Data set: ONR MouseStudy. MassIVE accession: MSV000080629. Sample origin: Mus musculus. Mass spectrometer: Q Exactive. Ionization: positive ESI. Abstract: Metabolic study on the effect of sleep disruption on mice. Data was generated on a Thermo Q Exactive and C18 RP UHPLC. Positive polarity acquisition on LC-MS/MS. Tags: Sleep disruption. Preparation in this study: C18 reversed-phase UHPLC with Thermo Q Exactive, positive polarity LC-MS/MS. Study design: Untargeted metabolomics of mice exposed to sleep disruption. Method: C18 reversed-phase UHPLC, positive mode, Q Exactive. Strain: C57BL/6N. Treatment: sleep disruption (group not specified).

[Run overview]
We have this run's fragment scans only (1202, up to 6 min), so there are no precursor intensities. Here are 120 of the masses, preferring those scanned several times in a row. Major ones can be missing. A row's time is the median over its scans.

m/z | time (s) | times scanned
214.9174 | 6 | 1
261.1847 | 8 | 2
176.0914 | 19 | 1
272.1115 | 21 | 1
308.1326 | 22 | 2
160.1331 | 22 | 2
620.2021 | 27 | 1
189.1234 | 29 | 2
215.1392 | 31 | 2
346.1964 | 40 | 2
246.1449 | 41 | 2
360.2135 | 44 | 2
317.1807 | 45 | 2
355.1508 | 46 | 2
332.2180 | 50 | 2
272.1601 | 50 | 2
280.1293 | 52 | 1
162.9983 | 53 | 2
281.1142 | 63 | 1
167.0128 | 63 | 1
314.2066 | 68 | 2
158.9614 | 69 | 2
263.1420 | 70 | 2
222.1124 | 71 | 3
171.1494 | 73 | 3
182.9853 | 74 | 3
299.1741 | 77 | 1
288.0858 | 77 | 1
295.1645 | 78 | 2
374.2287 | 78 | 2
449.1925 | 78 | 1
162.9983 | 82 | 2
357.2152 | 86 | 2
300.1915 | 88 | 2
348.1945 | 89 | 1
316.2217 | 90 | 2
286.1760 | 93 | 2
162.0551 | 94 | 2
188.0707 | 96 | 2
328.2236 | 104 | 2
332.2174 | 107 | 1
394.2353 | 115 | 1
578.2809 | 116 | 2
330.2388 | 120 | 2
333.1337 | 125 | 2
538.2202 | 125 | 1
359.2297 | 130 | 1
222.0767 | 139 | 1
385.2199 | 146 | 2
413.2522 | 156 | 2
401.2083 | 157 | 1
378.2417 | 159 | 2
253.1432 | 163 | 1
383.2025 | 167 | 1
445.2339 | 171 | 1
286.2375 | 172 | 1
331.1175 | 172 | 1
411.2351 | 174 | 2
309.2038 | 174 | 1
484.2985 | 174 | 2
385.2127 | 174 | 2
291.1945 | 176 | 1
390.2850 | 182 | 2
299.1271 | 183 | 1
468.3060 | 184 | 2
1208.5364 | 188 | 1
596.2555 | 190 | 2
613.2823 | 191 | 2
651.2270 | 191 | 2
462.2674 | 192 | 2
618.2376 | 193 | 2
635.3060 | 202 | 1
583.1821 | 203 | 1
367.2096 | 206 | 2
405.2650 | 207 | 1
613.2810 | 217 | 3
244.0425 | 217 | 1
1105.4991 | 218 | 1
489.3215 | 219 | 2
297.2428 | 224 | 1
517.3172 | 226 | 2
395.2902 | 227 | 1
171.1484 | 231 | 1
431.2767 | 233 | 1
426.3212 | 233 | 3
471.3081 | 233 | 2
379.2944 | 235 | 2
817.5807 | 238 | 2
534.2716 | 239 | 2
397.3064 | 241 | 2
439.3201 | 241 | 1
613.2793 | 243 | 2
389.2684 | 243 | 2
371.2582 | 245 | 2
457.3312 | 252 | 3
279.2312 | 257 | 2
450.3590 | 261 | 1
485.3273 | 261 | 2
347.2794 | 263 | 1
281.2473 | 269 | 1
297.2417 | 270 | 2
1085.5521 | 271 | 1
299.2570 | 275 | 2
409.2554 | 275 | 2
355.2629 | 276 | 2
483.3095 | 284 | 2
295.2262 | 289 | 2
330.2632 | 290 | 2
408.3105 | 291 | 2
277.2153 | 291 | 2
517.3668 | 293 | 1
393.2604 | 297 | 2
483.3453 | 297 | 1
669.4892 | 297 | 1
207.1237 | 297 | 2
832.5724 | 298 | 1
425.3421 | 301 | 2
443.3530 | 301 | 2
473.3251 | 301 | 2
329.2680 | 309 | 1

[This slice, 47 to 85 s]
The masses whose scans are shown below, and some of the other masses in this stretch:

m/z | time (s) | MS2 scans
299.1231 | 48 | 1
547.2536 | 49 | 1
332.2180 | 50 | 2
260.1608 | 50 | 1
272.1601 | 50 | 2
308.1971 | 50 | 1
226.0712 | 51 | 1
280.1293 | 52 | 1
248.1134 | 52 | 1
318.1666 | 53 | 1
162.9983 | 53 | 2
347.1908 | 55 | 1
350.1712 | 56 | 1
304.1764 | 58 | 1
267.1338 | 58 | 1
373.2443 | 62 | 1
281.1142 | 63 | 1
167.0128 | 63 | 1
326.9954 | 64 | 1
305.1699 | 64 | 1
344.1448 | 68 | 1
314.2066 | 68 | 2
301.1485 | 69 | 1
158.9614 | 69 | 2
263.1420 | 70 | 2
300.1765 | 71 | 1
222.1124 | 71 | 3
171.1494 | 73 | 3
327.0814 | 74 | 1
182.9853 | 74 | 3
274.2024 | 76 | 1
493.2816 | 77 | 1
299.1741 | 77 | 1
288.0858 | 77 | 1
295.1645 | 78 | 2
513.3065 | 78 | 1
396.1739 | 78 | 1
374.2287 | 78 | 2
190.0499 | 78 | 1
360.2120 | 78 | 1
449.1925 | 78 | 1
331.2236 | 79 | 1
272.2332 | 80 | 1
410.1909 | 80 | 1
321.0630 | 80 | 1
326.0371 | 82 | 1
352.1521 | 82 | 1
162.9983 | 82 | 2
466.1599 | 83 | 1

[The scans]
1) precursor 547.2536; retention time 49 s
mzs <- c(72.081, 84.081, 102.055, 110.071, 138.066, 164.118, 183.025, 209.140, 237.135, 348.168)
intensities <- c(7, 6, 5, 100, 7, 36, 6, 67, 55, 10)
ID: C25H35N6O8+; most likely C25H34N6O8 as [M+H]+. No structure assigned. Confidence 0.97. Likely class: Polypeptides.
Possible structures for C25H34N6O8 [M+H]+ (probability): 0.22 CC(C)C(NC(=O)C(N)Cc1cnc[nH]1)C(=O)NC(CCC(=O)O)C(=O)NC(Cc1ccc(O)cc1)C(=O)O (in silico); 0.78 not listed
Peak assignments: m/z 72.081 C4H10N+; m/z 84.081 C5H10N+; m/z 102.055 C4H8NO2+; m/z 110.071 C5H8N3+; m/z 138.066 C6H8N3O+; m/z 164.118 C9H14N3+; m/z 183.025 C3H7N2O7+; m/z 237.135 C11H17N4O2+

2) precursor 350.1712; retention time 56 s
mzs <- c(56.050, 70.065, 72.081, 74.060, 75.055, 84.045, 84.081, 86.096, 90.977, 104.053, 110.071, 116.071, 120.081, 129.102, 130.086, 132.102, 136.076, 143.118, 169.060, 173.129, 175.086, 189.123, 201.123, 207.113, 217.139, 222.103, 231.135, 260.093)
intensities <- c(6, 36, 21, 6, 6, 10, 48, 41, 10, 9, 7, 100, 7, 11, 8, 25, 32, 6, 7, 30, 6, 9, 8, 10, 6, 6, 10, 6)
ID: C17H24N3O5+; most likely C17H23N3O5 as [M+H]+. No structure assigned. Confidence 0.94.
Possible structures for C17H23N3O5 [M+H]+ (probability): 0.10 Ala-Tyr-Pro, CC(N)C(=O)NC(Cc1ccc(O)cc1)C(=O)N1CCCC1C(=O)O; 0.09 Tyr-Ala-Pro, CC(NC(=O)C(N)Cc1ccc(O)cc1)C(=O)N1CCCC1C(=O)O; 0.81 not listed
Peak assignments: m/z 56.050 C3H6N+; m/z 70.065 C4H8N+; m/z 72.081 C4H10N+; m/z 74.060 C3H8NO+; m/z 75.055 C2H7N2O+; m/z 84.045 C4H6NO+; m/z 84.081 C5H10N+; m/z 86.096 C5H12N+; m/z 110.071 C5H8N3+; m/z 116.071 C5H10NO2+; m/z 120.081 C8H10N+; m/z 129.102 C6H13N2O+; m/z 130.086 C6H12NO2+; m/z 132.102 C6H14NO2+; m/z 136.076 C8H10NO+; m/z 143.118 C7H15N2O+; m/z 169.060 C7H9N2O3+; m/z 173.129 C8H17N2O2+; m/z 175.086 C10H11N2O+; m/z 189.123 C8H17N2O3+; m/z 201.123 C9H17N2O3+; m/z 207.113 C11H15N2O2+; m/z 222.103 C14H12N3+; m/z 231.135 C10H19N2O4+; m/z 260.093 C14H14NO4+ (loss of C3H10N2O)

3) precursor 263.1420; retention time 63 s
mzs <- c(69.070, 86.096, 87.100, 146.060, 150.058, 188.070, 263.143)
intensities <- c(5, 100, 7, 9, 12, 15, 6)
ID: Putatively H-Ile-Met-OH (C11H22N2O3S, [M+H]+): CCC(C)C(N)C(=O)NC(CCSC)C(=O)O Could also be Leu-met (CSCCC(NC(=O)C(N)CC(C)C)C(=O)O). Belongs to Organic acids and derivatives / Carboxylic acids and derivatives.
Peak assignments: m/z 69.070 C5H9+; m/z 86.096 C5H12N+; m/z 150.058 C5H12NO2S+; m/z 263.143 C11H23N2O3S+ precursor

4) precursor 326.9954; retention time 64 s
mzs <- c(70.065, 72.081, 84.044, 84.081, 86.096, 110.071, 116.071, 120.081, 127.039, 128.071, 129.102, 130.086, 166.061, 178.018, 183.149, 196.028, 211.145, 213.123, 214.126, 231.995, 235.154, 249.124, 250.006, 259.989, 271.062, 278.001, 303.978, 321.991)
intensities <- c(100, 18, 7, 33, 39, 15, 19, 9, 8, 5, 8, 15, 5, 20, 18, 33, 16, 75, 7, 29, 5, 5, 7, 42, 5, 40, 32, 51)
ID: Low-mass fragments fit 120.081 C8H10N+, 116.071 C5H10NO2+, 86.096 C5H12N+, 84.081 C5H10N+, 84.044 C4H6NO+, 72.081 C4H10N+, 70.065 C4H8N+. Possible markers: 86.096 (leucine or isoleucine immonium), 84.081 (lysine or pipecolate immonium), 70.065 (proline immonium).

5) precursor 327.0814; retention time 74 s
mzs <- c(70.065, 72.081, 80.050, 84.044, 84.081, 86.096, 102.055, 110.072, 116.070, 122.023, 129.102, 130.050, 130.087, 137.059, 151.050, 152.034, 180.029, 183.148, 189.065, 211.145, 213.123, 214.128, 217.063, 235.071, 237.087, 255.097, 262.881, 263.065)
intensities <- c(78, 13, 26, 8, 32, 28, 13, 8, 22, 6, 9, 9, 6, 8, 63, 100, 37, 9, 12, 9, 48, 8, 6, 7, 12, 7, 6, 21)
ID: C13H15N2O8+; most likely C13H14N2O8 as [M+H]+. No structure assigned. Confidence 0.97. Likely class: Carboxylic acids and derivatives.
Peak assignments: m/z 70.065 C4H8N+; m/z 72.081 C4H10N+; m/z 80.050 C5H6N+; m/z 84.044 C4H6NO+; m/z 84.081 C5H10N+; m/z 102.055 C4H8NO2+; m/z 116.070 C5H10NO2+; m/z 122.023 C6H4NO2+; m/z 130.050 C5H8NO3+; m/z 137.059 C8H9O2+; m/z 151.050 C7H7N2O2+; m/z 152.034 C7H6NO3+; m/z 180.029 C8H6NO4+; m/z 189.065 C10H9N2O2+; m/z 235.071 C11H11N2O4+ (loss of C2H4O4); m/z 237.087 C11H13N2O4+ (loss of C2H2O4); m/z 255.097 C11H15N2O5+ (loss of C2O3); m/z 263.065 C12H11N2O5+ (loss of CH2O2 + H2O)

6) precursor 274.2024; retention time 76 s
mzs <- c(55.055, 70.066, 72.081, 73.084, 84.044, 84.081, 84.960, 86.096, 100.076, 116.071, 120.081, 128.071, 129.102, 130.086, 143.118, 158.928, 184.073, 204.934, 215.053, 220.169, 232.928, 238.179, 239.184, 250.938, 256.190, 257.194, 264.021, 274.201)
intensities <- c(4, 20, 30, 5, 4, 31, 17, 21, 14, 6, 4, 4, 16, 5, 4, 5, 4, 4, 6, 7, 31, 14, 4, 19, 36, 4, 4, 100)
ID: C14H28NO4+; most likely C14H27NO4 as [M+H]+. No structure assigned. Confidence 0.84.
Peak assignments: m/z 55.055 C4H7+; m/z 70.066 C4H8N+; m/z 72.081 C4H10N+; m/z 84.044 C4H6NO+; m/z 84.081 C5H10N+; m/z 86.096 C5H12N+; m/z 100.076 C5H10NO+; m/z 116.071 C5H10NO2+; m/z 120.081 C8H10N+; m/z 128.071 C6H10NO2+; m/z 130.086 C6H12NO2+; m/z 220.169 C14H22NO+ (loss of 3 H2O); m/z 238.179 C14H24NO2+ (loss of 2 H2O); m/z 256.190 C14H26NO3+ (loss of H2O); m/z 274.201 C14H28NO4+ precursor

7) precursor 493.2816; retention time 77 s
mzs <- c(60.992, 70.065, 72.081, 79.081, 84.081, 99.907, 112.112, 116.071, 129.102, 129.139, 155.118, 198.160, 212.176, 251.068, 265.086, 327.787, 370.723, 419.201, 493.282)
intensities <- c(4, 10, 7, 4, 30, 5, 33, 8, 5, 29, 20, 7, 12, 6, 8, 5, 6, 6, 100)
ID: Tentatively O=C1C2c3cc(ccc3OC2c2ccc(O)cc2)C2CC(O)=NCCCN1CCCCNCCCN2 or a related isomer (C28H36N4O4, [M+H]+). Confidence 0.52. Likely class: 2-arylbenzofuran flavonoids.
Possible structures for C28H36N4O4 [M+H]+ (probability): 0.36 O=C1C2c3cc(ccc3OC2c2ccc(O)cc2)C2CC(O)=NCCCN1CCCCNCCCN2; 0.12 O=C1CC2NCCCNCCCCN(CCCN1)C(=O)C1c3c(cccc32)OC1c1ccc(O)cc1; 0.09 O=C1CC2NCCCNCCCCN(CCCN1)C(=O)C=Cc1ccc(O)c(c1)Oc1ccc2cc1; 0.06 O=C1CC2NCCCCNCCCN(CCCN1)C(=O)C1c3cc2ccc3OC1c1ccc(O)cc1; 0.37 not listed
Peak assignments: m/z 60.992 CHO3+; m/z 70.065 C4H8N+; m/z 72.081 C4H10N+; m/z 84.081 C5H10N+; m/z 112.112 C7H14N+; m/z 116.071 C5H10NO2+; m/z 129.102 C6H13N2O+; m/z 129.139 C7H17N2+; m/z 155.118 C8H15N2O+; m/z 198.160 C10H20N3O+; m/z 212.176 C11H22N3O+; m/z 251.068 C14H9N3O2+•; m/z 265.086 C17H13O3+; m/z 493.282 C28H37N4O4+ precursor

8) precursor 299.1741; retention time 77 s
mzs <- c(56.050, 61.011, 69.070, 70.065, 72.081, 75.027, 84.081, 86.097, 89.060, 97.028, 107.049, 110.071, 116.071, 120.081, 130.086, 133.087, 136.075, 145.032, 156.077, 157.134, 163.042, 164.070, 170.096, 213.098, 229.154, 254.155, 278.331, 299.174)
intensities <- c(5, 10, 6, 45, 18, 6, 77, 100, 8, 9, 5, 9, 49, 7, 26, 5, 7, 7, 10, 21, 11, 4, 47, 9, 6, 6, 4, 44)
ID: Tentative composition C18H23N2O2+. Confidence 0.73.
Peak assignments: m/z 56.050 C3H6N+; m/z 69.070 C5H9+; m/z 70.065 C4H8N+; m/z 72.081 C4H10N+; m/z 84.081 C5H10N+; m/z 86.097 C5H12N+; m/z 97.028 C5H5O2+; m/z 107.049 C7H7O+; m/z 116.071 C5H10NO2+; m/z 120.081 C8H10N+; m/z 130.086 C6H12NO2+; m/z 136.075 C8H10NO+; m/z 157.134 C8H17N2O+; m/z 164.070 C9H10NO2+; m/z 170.096 C12H12N+; m/z 254.155 C17H20NO+ (loss of CH3NO); m/z 299.174 C18H23N2O2+ precursor

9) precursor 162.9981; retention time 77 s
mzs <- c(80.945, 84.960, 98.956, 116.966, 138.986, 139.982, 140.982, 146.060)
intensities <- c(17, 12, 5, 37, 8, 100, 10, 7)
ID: Likely inorganic or metal-containing ion. Confidence 0.80.

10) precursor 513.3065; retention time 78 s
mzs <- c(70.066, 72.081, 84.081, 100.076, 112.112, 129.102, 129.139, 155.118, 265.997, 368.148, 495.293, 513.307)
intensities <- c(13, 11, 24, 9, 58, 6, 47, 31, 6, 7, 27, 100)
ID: Low-mass fragments fit 129.139 C7H17N2+, 112.112 C7H14N+, 84.081 C5H10N+, 72.081 C4H10N+, 70.066 C4H8N+. Possible markers: 84.081 (lysine or pipecolate immonium), 70.066 (proline immonium). Ranked ion formulas (unconfirmed): C28H41N4O5+ 0.28.

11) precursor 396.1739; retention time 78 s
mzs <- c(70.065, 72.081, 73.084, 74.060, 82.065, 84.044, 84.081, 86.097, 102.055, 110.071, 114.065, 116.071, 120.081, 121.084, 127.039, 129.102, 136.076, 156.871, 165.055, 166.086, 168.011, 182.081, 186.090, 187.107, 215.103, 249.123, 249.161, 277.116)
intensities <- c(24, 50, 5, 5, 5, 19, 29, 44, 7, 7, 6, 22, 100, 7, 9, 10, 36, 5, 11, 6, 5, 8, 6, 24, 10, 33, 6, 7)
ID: C18H26N3O7+; most likely C18H25N3O7 as [M+H]+. No structure assigned. This scan alone may not settle the call. Confidence 0.91.
Possible structures for C18H25N3O7 [M+H]+ (probability): 0.44 Val-Asp-Tyr, CC(C)C(N)C(=O)NC(CC(=O)O)C(=O)NC(Cc1ccc(O)cc1)C(=O)O; 0.56 not listed
Peak assignments: m/z 70.065 C4H8N+; m/z 72.081 C4H10N+; m/z 74.060 C3H8NO+; m/z 82.065 C5H8N+; m/z 84.044 C4H6NO+; m/z 84.081 C5H10N+; m/z 86.097 C5H12N+; m/z 102.055 C4H8NO2+; m/z 110.071 C5H8N3+; m/z 114.065 C4H8N3O+; m/z 116.071 C5H10NO2+; m/z 120.081 C8H10N+; m/z 127.039 C6H7O3+; m/z 129.102 C6H13N2O+; m/z 136.076 C8H10NO+; m/z 165.055 C9H9O3+; m/z 166.086 C9H12NO2+; m/z 182.081 C9H12NO3+; m/z 186.090 C12H12NO+; m/z 187.107 C8H15N2O3+; m/z 215.103 C9H15N2O4+; m/z 249.123 C13H17N2O3+; m/z 249.161 C14H21N2O2+

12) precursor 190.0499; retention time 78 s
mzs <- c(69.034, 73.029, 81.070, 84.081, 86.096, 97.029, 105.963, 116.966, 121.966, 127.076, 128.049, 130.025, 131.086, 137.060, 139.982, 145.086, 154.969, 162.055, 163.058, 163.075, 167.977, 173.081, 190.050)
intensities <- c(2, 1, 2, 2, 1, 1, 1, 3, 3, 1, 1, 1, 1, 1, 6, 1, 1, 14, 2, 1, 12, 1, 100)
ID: [M+H]+ of C10H7NO3; best candidate, uncertain: Kynurenic acid, O=C(O)c1cc(=O)c2ccccc2[nH]1.

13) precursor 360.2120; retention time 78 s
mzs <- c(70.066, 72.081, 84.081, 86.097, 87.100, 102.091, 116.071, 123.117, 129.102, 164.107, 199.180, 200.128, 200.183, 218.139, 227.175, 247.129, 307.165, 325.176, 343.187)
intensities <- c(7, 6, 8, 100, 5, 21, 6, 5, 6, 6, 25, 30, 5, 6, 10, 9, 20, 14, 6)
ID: Tentatively Leu-Ile-Asp, CCC(C)C(NC(=O)C(N)CC(C)C)C(=O)NC(CC(=O)O)C(=O)O or a related isomer (C16H29N3O6, [M+H]+). Confidence 0.51.
Peak assignments: m/z 70.066 C4H8N+; m/z 72.081 C4H10N+; m/z 84.081 C5H10N+; m/z 86.097 C5H12N+; m/z 102.091 C5H12NO+; m/z 116.071 C5H10NO2+; m/z 123.117 C9H15+; m/z 129.102 C6H13N2O+; m/z 164.107 C10H14NO+; m/z 199.180 C11H23N2O+; m/z 200.128 C10H18NO3+; m/z 218.139 C10H20NO4+; m/z 227.175 C12H23N2O2+; m/z 247.129 C10H19N2O5+; m/z 307.165 C16H23N2O4+ (loss of 2 H2O + NH3); m/z 325.176 C16H25N2O5+ (loss of H2O + NH3); m/z 343.187 C16H27N2O6+ (loss of NH3)

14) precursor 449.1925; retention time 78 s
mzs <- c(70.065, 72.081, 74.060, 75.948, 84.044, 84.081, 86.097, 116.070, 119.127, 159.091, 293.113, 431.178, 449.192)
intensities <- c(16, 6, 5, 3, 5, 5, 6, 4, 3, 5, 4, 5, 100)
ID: Low-mass fragments fit 116.070 C5H10NO2+, 86.097 C5H12N+, 84.081 C5H10N+, 84.044 C4H6NO+, 74.060 C3H8NO+, 72.081 C4H10N+, 70.065 C4H8N+. Possible markers: 86.097 (leucine or isoleucine immonium), 84.081 (lysine or pipecolate immonium), 84.044 (glutamate or glutamine fragment). Ranked ion formulas (unconfirmed): C22H29N2O8+ 0.45.

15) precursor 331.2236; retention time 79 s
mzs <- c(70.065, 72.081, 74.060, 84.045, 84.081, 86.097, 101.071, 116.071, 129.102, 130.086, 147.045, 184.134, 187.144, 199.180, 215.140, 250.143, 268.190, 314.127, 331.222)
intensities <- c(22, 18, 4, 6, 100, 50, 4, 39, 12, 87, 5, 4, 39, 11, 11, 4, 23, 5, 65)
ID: C16H31N2O5+; most likely C16H30N2O5 as [M+H]+. No structure assigned. Confidence 0.73.
Peak assignments: m/z 70.065 C4H8N+; m/z 72.081 C4H10N+; m/z 74.060 C3H8NO+; m/z 84.045 C4H6NO+; m/z 84.081 C5H10N+; m/z 86.097 C5H12N+; m/z 101.071 C4H9N2O+; m/z 116.071 C5H10NO2+; m/z 129.102 C6H13N2O+; m/z 130.086 C6H12NO2+; m/z 147.045 C9H7O2+; m/z 184.134 C10H18NO2+; m/z 187.144 C9H19N2O2+; m/z 199.180 C11H23N2O+; m/z 215.140 C10H19N2O3+; m/z 250.143 C14H20NO3+; m/z 268.190 C15H26NO3+ (loss of CH5NO2); m/z 331.222 C16H31N2O5+ precursor

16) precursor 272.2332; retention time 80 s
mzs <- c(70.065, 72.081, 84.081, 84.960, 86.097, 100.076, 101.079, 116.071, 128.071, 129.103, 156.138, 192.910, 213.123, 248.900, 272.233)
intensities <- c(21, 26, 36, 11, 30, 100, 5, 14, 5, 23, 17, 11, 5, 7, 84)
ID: C14H30N3O2+; most likely C14H29N3O2 as [M+H]+. No structure assigned. Confidence 0.88.
Peak assignments: m/z 70.065 C4H8N+; m/z 72.081 C4H10N+; m/z 84.081 C5H10N+; m/z 86.097 C5H12N+; m/z 100.076 C5H10NO+; m/z 116.071 C5H10NO2+; m/z 128.071 C6H10NO2+; m/z 129.103 C6H13N2O+; m/z 156.138 C9H18NO+; m/z 272.233 C14H30N3O2+ precursor

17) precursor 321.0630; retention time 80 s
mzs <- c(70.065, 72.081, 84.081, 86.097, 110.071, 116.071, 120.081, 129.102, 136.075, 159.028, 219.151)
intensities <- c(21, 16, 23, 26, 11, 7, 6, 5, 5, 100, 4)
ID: Tentatively 5'-Methylthioinosine, CSCC1OC(n2cnc3c(=O)[nH]cnc32)C(O)C1O or a related isomer (C11H14N4O4S, [M+Na]+). Confidence 0.57.
Possible structures for C11H14N4O4S [M+Na]+ (probability): 0.24 5'-Methylthioinosine, CSCC1OC(n2cnc3c(=O)[nH]cnc32)C(O)C1O; 0.06 CC1(n2cnc3c(=O)[nH]cnc32)OC(CO)C(O)C1S; 0.70 not listed
Peak assignments: m/z 70.065 C4H8N+; m/z 72.081 C4H10N+; m/z 84.081 C5H10N+; m/z 86.097 C5H12N+; m/z 110.071 C5H8N3+; m/z 116.071 C5H10NO2+; m/z 120.081 C8H10N+; m/z 136.075 C8H10NO+; m/z 159.028 C5H4N4NaO+

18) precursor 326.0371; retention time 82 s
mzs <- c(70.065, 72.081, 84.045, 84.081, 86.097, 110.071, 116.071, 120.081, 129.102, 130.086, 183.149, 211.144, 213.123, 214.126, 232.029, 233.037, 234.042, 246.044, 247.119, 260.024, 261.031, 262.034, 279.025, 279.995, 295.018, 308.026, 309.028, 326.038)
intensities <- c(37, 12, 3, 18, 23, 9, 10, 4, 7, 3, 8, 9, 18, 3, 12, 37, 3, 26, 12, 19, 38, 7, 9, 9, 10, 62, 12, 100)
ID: [M+H]+ of C11H11N5O3S2, probably Urothion, CSc1c(C(O)CO)sc2nc3nc(N)[nH]c(=O)c3nc12. Confidence 0.76. Likely class: Pteridines and derivatives.
Possible structures for C11H11N5O3S2 [M+H]+ (probability): 0.76 Urothion, CSc1c(C(O)CO)sc2nc3nc(N)[nH]c(=O)c3nc12; 0.24 not listed
Peak assignments: m/z 70.065 C4H8N+; m/z 84.045 C4H6NO+; m/z 110.071 C5H8N3+; m/z 120.081 C8H10N+; m/z 232.029 C9H6N5OS+ (loss of C2H6O2S); m/z 246.044 C10H8N5OS+ (loss of CH4O2S); m/z 260.024 C10H6N5O2S+; m/z 261.031 C10H7N5O2S+•; m/z 279.025 C10H9N5OS2+•; m/z 279.995 C9H6N5O2S2+ (loss of C2H6O); m/z 295.018 C10H9N5O2S2+•; m/z 308.026 C11H10N5O2S2+ (loss of H2O); m/z 326.038 C11H12N5O3S2+ precursor

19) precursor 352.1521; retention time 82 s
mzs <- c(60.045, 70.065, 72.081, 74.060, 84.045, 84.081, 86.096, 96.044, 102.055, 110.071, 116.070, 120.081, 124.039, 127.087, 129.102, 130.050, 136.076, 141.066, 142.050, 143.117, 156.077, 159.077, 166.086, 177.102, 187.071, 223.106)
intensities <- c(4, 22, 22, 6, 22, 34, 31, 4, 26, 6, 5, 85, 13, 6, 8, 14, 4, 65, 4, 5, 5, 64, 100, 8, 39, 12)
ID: Tentatively Gly-Glu-Phe, NCC(=O)NC(CCC(=O)O)C(=O)NC(Cc1ccccc1)C(=O)O or a related isomer (C16H21N3O6, [M+H]+). Confidence 0.66. Likely class: Carboxylic acids and derivatives.
Peak assignments: m/z 60.045 C2H6NO+; m/z 70.065 C4H8N+; m/z 72.081 C4H10N+; m/z 74.060 C3H8NO+; m/z 84.045 C4H6NO+; m/z 84.081 C5H10N+; m/z 86.096 C5H12N+; m/z 96.044 C5H6NO+; m/z 102.055 C4H8NO2+; m/z 110.071 C5H8N3+; m/z 116.070 C5H10NO2+; m/z 120.081 C8H10N+; m/z 124.039 C6H6NO2+; m/z 127.087 C6H11N2O+; m/z 129.102 C6H13N2O+; m/z 130.050 C5H8NO3+; m/z 136.076 C8H10NO+; m/z 141.066 C6H9N2O2+; m/z 142.050 C6H8NO3+; m/z 143.117 C7H15N2O+; m/z 156.077 C6H10N3O2+; m/z 159.077 C6H11N2O3+; m/z 166.086 C9H12NO2+; m/z 177.102 C10H13N2O+; m/z 187.071 C7H11N2O4+; m/z 223.106 C11H15N2O3+

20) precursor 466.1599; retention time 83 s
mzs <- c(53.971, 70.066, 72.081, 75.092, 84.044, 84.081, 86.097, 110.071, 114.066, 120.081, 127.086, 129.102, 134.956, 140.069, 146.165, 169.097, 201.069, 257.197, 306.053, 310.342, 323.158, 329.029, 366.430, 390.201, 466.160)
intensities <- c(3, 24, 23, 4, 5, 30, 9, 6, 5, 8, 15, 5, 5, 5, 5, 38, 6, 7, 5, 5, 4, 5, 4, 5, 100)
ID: Low-mass fragments fit 146.165 C7H20N3+, 120.081 C8H10N+, 86.097 C5H12N+, 84.081 C5H10N+, 84.044 C4H6NO+, 75.092 C3H11N2+, 72.081 C4H10N+, 70.066 C4H8N+. Possible markers: 120.081 (phenylalanine immonium), 86.097 (leucine or isoleucine immonium), 84.081 (lysine or pipecolate immonium).

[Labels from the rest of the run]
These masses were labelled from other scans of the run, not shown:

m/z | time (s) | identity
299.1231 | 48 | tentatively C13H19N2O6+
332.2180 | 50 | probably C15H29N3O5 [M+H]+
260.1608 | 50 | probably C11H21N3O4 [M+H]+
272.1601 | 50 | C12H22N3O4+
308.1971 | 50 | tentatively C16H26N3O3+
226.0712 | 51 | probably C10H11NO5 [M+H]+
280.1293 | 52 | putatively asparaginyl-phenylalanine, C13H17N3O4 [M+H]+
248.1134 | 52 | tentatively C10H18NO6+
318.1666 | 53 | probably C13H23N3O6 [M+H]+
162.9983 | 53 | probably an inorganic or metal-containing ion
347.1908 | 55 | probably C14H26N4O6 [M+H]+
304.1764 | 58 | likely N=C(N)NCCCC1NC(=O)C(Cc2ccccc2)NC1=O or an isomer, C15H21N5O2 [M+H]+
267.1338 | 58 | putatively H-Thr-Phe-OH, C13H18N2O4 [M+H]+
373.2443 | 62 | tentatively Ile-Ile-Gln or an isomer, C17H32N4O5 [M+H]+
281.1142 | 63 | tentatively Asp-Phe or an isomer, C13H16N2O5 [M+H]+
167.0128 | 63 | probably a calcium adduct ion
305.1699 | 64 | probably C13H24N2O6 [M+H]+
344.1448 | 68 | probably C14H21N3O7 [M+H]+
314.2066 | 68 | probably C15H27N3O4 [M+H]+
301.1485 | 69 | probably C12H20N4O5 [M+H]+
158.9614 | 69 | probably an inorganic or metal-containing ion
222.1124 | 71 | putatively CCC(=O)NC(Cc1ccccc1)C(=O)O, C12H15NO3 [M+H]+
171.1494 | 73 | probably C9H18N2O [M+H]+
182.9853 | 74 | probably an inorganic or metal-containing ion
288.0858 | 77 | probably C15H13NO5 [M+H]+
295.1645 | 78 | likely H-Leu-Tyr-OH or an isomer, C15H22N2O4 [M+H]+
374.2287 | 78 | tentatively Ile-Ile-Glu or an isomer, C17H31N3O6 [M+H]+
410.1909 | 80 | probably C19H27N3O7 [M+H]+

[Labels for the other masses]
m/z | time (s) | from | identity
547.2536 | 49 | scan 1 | probably C25H34N6O8 [M+H]+
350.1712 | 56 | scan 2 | probably C17H23N3O5 [M+H]+
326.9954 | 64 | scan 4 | not assigned
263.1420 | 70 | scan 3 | putatively H-Ile-Met-OH or an isomer, C11H22N2O3S [M+H]+
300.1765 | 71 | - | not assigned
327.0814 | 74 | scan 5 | probably C13H14N2O8 [M+H]+
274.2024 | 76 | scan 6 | probably C14H27NO4 [M+H]+
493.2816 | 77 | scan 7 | tentatively O=C1C2c3cc(ccc3OC2c2ccc(O)cc2)C2CC(O)=NCCCN1CCCCNCCCN2 or an isomer, C28H36N4O4 [M+H]+
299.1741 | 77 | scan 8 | tentatively C18H23N2O2+
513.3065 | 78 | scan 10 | not assigned
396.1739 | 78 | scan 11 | probably C18H25N3O7 [M+H]+
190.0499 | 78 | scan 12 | tentatively Kynurenic acid, C10H7NO3 [M+H]+
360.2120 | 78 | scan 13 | tentatively Leu-Ile-Asp or an isomer, C16H29N3O6 [M+H]+
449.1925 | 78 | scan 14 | not assigned
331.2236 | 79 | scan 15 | probably C16H30N2O5 [M+H]+
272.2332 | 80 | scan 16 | probably C14H29N3O2 [M+H]+
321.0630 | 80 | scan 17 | tentatively 5'-Methylthioinosine or an isomer, C11H14N4O4S [M+Na]+
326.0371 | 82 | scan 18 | likely Urothion, C11H11N5O3S2 [M+H]+
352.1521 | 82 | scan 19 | tentatively Gly-Glu-Phe or an isomer, C16H21N3O6 [M+H]+
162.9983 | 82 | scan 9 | probably an inorganic or metal-containing ion
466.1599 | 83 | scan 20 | not assigned